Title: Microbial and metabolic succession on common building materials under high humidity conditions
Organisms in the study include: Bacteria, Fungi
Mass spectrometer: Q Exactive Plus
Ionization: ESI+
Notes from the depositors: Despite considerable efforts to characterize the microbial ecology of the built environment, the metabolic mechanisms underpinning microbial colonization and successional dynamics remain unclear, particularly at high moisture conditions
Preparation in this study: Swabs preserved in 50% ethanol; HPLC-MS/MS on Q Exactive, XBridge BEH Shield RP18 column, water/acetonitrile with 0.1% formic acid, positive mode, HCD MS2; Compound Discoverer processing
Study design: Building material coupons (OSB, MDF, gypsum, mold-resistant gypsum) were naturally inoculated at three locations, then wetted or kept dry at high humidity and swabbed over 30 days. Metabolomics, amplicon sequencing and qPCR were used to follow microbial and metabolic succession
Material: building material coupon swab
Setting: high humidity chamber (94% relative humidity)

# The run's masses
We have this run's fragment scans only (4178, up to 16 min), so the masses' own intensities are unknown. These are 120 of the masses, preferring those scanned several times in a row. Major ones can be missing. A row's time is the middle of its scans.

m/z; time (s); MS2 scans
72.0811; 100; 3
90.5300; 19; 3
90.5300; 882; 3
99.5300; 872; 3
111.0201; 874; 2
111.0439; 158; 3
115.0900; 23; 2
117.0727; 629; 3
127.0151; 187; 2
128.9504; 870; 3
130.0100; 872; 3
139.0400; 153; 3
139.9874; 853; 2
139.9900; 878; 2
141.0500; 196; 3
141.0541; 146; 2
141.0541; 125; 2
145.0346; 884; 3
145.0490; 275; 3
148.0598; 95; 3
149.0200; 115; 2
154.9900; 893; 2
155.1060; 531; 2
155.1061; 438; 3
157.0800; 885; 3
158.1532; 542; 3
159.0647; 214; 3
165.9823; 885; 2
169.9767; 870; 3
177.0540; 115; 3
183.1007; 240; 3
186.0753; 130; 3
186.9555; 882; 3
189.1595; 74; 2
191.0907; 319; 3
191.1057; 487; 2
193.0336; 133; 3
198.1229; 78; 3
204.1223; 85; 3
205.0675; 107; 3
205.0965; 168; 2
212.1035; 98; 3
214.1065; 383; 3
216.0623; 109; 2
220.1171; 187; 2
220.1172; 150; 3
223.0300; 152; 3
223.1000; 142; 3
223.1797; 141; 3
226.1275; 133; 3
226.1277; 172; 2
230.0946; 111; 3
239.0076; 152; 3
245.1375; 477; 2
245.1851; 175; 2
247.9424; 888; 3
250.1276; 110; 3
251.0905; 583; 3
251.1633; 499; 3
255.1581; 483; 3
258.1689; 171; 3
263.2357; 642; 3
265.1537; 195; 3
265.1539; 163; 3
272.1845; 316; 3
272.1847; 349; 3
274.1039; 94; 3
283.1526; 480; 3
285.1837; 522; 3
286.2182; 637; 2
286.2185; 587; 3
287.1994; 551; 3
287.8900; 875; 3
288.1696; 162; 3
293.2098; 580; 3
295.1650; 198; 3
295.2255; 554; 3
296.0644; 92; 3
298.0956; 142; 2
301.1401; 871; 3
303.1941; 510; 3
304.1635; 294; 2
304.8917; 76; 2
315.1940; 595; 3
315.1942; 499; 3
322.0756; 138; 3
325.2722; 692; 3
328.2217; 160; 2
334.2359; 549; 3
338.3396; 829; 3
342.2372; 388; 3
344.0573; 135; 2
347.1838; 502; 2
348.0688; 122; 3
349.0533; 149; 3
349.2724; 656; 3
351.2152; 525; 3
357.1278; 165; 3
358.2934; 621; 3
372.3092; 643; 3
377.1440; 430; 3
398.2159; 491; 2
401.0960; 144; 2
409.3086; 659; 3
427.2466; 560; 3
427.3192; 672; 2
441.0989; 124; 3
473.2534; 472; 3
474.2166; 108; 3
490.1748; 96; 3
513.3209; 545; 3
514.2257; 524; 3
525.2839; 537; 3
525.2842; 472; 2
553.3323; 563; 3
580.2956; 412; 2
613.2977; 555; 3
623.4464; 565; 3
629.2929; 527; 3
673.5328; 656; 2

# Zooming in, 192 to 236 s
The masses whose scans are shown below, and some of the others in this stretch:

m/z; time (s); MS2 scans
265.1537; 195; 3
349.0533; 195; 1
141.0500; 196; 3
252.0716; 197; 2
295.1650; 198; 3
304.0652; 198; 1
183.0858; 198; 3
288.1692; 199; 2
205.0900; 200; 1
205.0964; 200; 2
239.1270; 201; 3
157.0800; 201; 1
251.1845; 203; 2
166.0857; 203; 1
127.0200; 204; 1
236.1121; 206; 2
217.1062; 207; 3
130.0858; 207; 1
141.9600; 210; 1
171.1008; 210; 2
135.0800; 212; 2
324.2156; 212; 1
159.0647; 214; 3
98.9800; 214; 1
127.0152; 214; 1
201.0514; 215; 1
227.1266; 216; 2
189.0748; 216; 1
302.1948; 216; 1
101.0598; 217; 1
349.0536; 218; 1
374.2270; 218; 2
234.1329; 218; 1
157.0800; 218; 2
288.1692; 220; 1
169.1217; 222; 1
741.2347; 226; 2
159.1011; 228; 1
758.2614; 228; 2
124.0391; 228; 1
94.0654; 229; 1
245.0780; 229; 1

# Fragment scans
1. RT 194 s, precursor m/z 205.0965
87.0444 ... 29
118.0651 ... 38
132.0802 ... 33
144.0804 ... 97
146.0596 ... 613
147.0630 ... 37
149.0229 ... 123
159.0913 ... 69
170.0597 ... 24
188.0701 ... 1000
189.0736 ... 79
[M+H]+ of Tryptophan (C11H12N2O2); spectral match. NC(Cc1c[nH]c2ccccc12)C(=O)O The spectrum does not separate it from O=C(O)CNCc1c[nH]c2ccccc12.

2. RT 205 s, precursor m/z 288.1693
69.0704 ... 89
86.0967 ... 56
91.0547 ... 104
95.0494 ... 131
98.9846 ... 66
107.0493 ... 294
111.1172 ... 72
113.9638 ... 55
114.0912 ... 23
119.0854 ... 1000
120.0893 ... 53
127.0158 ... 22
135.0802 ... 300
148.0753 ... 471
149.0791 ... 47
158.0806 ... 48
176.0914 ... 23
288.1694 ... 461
Small ions: 135.0802 C9H11O+, 119.0854 C9H11+, 107.0493 C7H7O+, 95.0494 C6H7O+, 91.0547 C7H7+. Tentative formulas, best first: C16H22N3O2+, score 0.65. The first would be C16H21N3O2 as [M+H]+. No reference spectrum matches.

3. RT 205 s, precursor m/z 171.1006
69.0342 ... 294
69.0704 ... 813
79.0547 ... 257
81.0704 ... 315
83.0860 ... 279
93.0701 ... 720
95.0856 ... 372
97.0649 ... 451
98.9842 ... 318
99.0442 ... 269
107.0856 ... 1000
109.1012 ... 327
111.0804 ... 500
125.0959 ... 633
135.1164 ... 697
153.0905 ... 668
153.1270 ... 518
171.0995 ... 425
The ion is C9H15O3+. Confidence 1.00.

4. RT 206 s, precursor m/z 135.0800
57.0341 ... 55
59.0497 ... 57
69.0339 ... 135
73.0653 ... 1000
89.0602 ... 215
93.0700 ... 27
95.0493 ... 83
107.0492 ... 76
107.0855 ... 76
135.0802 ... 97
The ion is C9H11O+.

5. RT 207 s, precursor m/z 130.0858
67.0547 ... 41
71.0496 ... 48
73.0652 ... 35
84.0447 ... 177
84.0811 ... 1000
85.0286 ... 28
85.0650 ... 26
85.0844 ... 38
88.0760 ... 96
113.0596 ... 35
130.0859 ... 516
Losses from the precursor: CH2O2 to 84.0811, C2H6O to 84.0447. [M+H]+ of C6H11NO2; best candidate, uncertain: Pipecolic acid, O=C(O)C1CCCCN1. Confidence 0.68. Class: Carboxylic acids and derivatives.
Chance of each structure for C6H11NO2 [M+H]+:
  Pipecolic acid, O=C(O)C1CCCCN1: 0.68
  not listed: 0.32

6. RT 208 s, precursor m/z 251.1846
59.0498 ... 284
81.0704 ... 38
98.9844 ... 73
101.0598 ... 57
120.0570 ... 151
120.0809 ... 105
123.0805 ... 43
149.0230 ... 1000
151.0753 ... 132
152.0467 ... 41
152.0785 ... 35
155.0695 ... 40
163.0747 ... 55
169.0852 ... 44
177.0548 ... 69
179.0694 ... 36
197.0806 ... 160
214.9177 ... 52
Small ions: 59.0498 C3H7O+. Formula: undetermined. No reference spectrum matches.

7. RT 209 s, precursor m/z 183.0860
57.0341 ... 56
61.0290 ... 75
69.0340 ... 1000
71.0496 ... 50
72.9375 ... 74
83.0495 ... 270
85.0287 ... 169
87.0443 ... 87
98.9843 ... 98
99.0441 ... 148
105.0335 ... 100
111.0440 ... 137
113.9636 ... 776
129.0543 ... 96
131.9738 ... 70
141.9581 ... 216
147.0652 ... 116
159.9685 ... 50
Losses from the precursor: 2 H2O to 147.0652. Tentatively Mannitol, OCC(O)C(O)C(O)C(O)CO or a related isomer (C6H14O6, [M+H]+). Confidence 0.68.

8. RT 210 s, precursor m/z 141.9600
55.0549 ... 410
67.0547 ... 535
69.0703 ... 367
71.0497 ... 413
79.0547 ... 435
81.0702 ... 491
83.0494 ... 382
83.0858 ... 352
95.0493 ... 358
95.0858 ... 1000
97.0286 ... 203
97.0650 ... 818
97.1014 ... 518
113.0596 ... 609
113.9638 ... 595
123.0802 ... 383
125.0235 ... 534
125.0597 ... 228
Formula: undetermined. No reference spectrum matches.

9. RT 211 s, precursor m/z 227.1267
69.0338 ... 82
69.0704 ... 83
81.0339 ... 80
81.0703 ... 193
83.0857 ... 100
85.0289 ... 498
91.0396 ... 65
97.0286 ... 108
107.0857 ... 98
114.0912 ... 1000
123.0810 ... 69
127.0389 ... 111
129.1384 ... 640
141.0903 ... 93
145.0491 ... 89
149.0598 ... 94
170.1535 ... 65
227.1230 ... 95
Losses from the precursor: C6H10O4 to 81.0703. Tentative composition C12H19O4+. Some main peaks are unassigned, so the spectrum may be mixed.

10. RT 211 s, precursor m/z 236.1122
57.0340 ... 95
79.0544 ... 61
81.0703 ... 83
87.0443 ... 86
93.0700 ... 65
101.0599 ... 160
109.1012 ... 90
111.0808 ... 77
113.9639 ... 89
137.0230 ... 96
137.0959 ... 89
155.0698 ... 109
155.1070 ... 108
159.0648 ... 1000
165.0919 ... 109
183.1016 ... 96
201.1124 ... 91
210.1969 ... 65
Tentatively triacetin, CC(=O)OCC(COC(C)=O)OC(C)=O or a related isomer (C9H14O6, [M+NH4]+). Confidence 0.60.
Chance of each structure for C9H14O6 [M+NH4]+:
  triacetin, CC(=O)OCC(COC(C)=O)OC(C)=O: 0.39
  not listed: 0.61

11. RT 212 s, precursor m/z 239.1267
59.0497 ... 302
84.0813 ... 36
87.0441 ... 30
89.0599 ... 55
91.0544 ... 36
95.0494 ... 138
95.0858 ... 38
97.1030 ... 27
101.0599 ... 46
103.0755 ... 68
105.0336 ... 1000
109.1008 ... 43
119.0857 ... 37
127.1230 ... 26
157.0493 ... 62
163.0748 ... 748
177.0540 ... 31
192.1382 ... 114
Ion C13H19O4+, likely [M+H]+ of C13H18O4; structure open. Confidence 0.96.
Chance of each structure for C13H18O4 [M+H]+:
  2-[2-(2-methoxyethoxy)ethoxy]-1-phenylethanone, COCCOCCOCC(=O)c1ccccc1: 0.14
  1-(2-hydroxypropoxy)propan-2-yl benzoate, CC(O)COCC(C)OC(=O)c1ccccc1: 0.09
  not listed: 0.77

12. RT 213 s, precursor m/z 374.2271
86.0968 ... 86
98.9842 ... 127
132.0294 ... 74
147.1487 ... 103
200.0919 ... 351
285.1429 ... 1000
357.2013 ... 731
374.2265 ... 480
Tentative composition C17H32N3O6+. Confidence 0.84.

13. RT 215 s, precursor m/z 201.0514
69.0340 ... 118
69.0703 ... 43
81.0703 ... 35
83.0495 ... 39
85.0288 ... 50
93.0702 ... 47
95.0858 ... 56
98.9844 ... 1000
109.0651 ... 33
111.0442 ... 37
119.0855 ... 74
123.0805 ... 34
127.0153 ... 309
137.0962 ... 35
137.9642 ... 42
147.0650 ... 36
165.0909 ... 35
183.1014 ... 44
Tentative composition C5H14O6P+. The call may need more than this one scan. Confidence 0.81.
Chance of each structure for C5H13O6P [M+H]+:
  1,3-dihydroxypropan-2-yl ethyl hydrogen phosphate, CCOP(=O)(O)OC(CO)CO: 0.21
  2,3-dihydroxypropyl ethyl hydrogen phosphate, CCOP(=O)(O)OCC(O)CO: 0.15
  not listed: 0.64

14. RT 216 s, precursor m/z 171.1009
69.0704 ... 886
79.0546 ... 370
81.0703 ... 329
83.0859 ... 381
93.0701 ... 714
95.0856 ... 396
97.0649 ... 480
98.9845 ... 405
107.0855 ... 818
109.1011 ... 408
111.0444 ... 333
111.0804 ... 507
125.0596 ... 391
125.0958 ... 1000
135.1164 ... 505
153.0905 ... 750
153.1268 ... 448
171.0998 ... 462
The ion is C9H15O3+. Confidence 1.00.

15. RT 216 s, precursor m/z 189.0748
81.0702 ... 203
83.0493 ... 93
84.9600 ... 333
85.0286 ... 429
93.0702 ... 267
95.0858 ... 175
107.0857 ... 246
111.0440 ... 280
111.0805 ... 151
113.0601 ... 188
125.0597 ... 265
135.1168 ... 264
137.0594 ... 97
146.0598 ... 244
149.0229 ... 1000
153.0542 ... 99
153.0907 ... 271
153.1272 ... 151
Losses from the precursor: CH2O2 + H2O to 125.0597. Ion C8H13O5+, likely [M+H]+ of C8H12O5; structure open.

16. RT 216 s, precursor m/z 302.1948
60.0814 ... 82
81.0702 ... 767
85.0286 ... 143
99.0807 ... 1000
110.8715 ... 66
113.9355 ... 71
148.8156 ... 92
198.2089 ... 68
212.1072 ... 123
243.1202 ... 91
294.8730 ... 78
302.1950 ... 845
The ion is C15H28NO5+. Confidence 0.99.

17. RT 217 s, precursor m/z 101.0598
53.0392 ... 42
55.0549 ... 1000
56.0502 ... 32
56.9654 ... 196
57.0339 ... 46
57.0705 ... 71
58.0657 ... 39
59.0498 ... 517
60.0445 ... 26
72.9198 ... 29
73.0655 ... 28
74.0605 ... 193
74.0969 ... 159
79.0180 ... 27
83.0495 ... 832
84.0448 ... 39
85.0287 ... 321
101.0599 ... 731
Ion C5H9O2+, likely [M+H]+ of C5H8O2; structure open. Confidence 0.99.
Chance of each structure for C5H8O2 [M+H]+:
  Acetylacetone, CC(=O)CC(C)=O: 0.35
  4-Oxopentanal, CC(=O)CCC=O: 0.10
  Glutaraldehyde, O=CCCCC=O: 0.09
  not listed: 0.46

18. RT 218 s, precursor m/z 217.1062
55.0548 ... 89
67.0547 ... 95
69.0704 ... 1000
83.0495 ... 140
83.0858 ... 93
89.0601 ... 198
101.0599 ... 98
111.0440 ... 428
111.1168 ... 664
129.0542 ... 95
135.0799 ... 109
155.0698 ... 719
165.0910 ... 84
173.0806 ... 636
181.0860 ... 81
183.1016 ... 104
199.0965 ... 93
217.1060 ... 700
The ion is C10H17O5+. Confidence 0.93.

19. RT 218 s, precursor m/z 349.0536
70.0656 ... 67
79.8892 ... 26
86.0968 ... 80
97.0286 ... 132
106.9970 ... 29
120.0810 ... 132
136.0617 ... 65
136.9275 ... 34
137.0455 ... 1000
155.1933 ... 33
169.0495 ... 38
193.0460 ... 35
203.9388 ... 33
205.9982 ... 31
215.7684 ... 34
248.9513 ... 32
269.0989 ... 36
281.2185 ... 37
Tentatively Inosine-5'-monophosphate, O=c1nc[nH]c2c1ncn2C1OC(COP(=O)(O)O)C(O)C1O or a related isomer (C10H13N4O8P, [M+H]+). Confidence 0.61.
Chance of each structure for C10H13N4O8P [M+H]+:
  Inosine-5'-monophosphate, O=c1nc[nH]c2c1ncn2C1OC(COP(=O)(O)O)C(O)C1O: 0.39
  inosine 3'-monophosphate, O=P(O)(O)OC1C(CO)OC(n2cnc3c(O)ncnc32)C1O: 0.05
  O=P(O)(O)OCC1OC(n2cnc3nc(O)ncc32)C(O)C1O: 0.04
  not listed: 0.52

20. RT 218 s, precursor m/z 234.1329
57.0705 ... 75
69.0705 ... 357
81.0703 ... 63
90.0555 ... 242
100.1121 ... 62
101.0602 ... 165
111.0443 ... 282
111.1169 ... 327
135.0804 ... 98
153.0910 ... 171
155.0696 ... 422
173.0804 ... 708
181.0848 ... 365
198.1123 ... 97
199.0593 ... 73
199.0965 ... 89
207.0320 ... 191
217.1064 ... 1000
The ion is C10H20NO5+. Confidence 0.98.

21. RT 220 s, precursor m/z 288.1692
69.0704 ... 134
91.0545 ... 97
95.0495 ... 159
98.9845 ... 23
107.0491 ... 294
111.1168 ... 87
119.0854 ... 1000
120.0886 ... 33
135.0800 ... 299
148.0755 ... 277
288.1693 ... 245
C16H22N3O2+ fits the precursor's mass; [M+H]+ of C16H21N3O2. Structure not assigned.

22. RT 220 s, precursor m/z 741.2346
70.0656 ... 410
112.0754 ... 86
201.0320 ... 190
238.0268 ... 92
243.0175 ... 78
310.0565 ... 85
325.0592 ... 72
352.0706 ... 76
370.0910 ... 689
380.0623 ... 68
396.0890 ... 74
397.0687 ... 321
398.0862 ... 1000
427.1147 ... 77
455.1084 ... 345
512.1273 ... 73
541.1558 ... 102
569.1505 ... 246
Small ions: 112.0754 C6H10NO+, 70.0656 C4H8N+. Possible markers: 70.0656 (proline immonium). Formula: undetermined. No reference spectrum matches.

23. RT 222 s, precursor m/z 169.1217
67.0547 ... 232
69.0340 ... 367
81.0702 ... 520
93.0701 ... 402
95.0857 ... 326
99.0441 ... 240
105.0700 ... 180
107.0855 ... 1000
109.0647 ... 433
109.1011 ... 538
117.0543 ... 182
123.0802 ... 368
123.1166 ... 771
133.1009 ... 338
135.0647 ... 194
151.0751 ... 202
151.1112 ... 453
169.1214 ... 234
The ion is C10H17O2+. Confidence 1.00.

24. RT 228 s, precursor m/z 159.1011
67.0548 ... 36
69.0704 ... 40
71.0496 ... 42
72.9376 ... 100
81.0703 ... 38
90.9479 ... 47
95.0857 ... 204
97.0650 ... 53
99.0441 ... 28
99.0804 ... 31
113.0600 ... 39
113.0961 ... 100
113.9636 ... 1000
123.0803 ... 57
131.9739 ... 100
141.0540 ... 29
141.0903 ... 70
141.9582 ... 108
Losses from the precursor: CH2O2 + H2O to 95.0857. Ion C8H15O3+, likely [M+H]+ of C8H14O3; structure open. Some main peaks are unassigned, so the spectrum may be mixed.

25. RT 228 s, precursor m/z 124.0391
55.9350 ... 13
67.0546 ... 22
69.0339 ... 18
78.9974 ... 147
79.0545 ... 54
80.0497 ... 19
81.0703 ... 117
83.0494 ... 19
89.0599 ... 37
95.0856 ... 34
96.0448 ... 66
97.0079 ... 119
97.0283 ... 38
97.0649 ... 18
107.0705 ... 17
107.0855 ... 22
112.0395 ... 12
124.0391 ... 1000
Losses from the precursor: HCN to 97.0283, CO to 96.0448, CO2 to 80.0497. Tentative composition C6H6NO2+. A better scan would help confirm this.

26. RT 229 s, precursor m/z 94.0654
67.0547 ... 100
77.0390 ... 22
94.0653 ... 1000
Losses from the precursor: NH3 to 77.0390, HCN to 67.0547. Tentative composition C6H8N+. Confidence 0.58.

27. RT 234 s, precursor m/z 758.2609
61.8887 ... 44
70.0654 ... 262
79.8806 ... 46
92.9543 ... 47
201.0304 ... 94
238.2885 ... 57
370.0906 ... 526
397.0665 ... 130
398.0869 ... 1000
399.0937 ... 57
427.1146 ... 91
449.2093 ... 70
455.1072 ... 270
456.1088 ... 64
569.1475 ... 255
Small ions: 70.0654 C4H8N+. Possible markers: 70.0654 (proline immonium). Tentative formulas, best first: C35H45NNaO16+, score 0.42. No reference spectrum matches.

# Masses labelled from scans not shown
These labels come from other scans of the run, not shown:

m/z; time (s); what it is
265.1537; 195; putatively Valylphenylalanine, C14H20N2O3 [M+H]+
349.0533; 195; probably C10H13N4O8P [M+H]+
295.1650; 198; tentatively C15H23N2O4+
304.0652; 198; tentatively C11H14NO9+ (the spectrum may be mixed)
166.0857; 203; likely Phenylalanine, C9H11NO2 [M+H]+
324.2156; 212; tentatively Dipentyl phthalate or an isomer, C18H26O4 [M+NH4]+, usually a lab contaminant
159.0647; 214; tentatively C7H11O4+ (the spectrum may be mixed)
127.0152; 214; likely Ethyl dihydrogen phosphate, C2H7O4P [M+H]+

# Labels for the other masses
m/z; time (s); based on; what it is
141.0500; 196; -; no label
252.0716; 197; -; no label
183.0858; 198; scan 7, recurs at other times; tentatively Mannitol or an isomer, C6H14O6 [M+H]+ (perhaps background, or a peak's tail)
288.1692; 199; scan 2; no label
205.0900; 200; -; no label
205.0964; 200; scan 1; putatively Tryptophan or an isomer, C11H12N2O2 [M+H]+
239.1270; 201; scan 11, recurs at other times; probably C13H18O4 [M+H]+ (perhaps background, or a peak's tail)
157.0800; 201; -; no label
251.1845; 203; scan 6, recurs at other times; no label (perhaps background, or a peak's tail)
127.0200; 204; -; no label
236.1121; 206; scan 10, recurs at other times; tentatively triacetin or an isomer, C9H14O6 [M+NH4]+ (perhaps background, or a peak's tail)
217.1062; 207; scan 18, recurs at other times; C10H17O5+ (perhaps background, or a peak's tail)
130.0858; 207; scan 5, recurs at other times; tentatively Pipecolic acid, C6H11NO2 [M+H]+ (perhaps background, or a peak's tail)
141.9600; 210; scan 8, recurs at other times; no label (perhaps background, or a peak's tail)
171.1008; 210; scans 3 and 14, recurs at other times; C9H15O3+ (perhaps background, or a peak's tail)
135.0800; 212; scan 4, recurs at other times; probably C9H11O+ (perhaps background, or a peak's tail)
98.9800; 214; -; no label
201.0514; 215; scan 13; tentatively C5H14O6P+
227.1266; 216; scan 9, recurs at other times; tentatively C12H19O4+ (the spectrum may be mixed) (perhaps background, or a peak's tail)
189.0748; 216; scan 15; probably C8H12O5 [M+H]+
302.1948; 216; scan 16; C15H28NO5+
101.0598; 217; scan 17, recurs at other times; probably C5H8O2 [M+H]+ (perhaps background, or a peak's tail)
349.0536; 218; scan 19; tentatively Inosine-5'-monophosphate or an isomer, C10H13N4O8P [M+H]+
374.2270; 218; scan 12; tentatively C17H32N3O6+
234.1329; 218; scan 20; C10H20NO5+
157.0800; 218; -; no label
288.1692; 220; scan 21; probably C16H21N3O2 [M+H]+
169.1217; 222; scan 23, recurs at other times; C10H17O2+ (perhaps background, or a peak's tail)
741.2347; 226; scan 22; no label
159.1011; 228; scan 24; probably C8H14O3 [M+H]+ (the spectrum may be mixed)
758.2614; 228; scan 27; no label
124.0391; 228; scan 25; tentatively C6H6NO2+
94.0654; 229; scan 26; tentatively C6H8N+
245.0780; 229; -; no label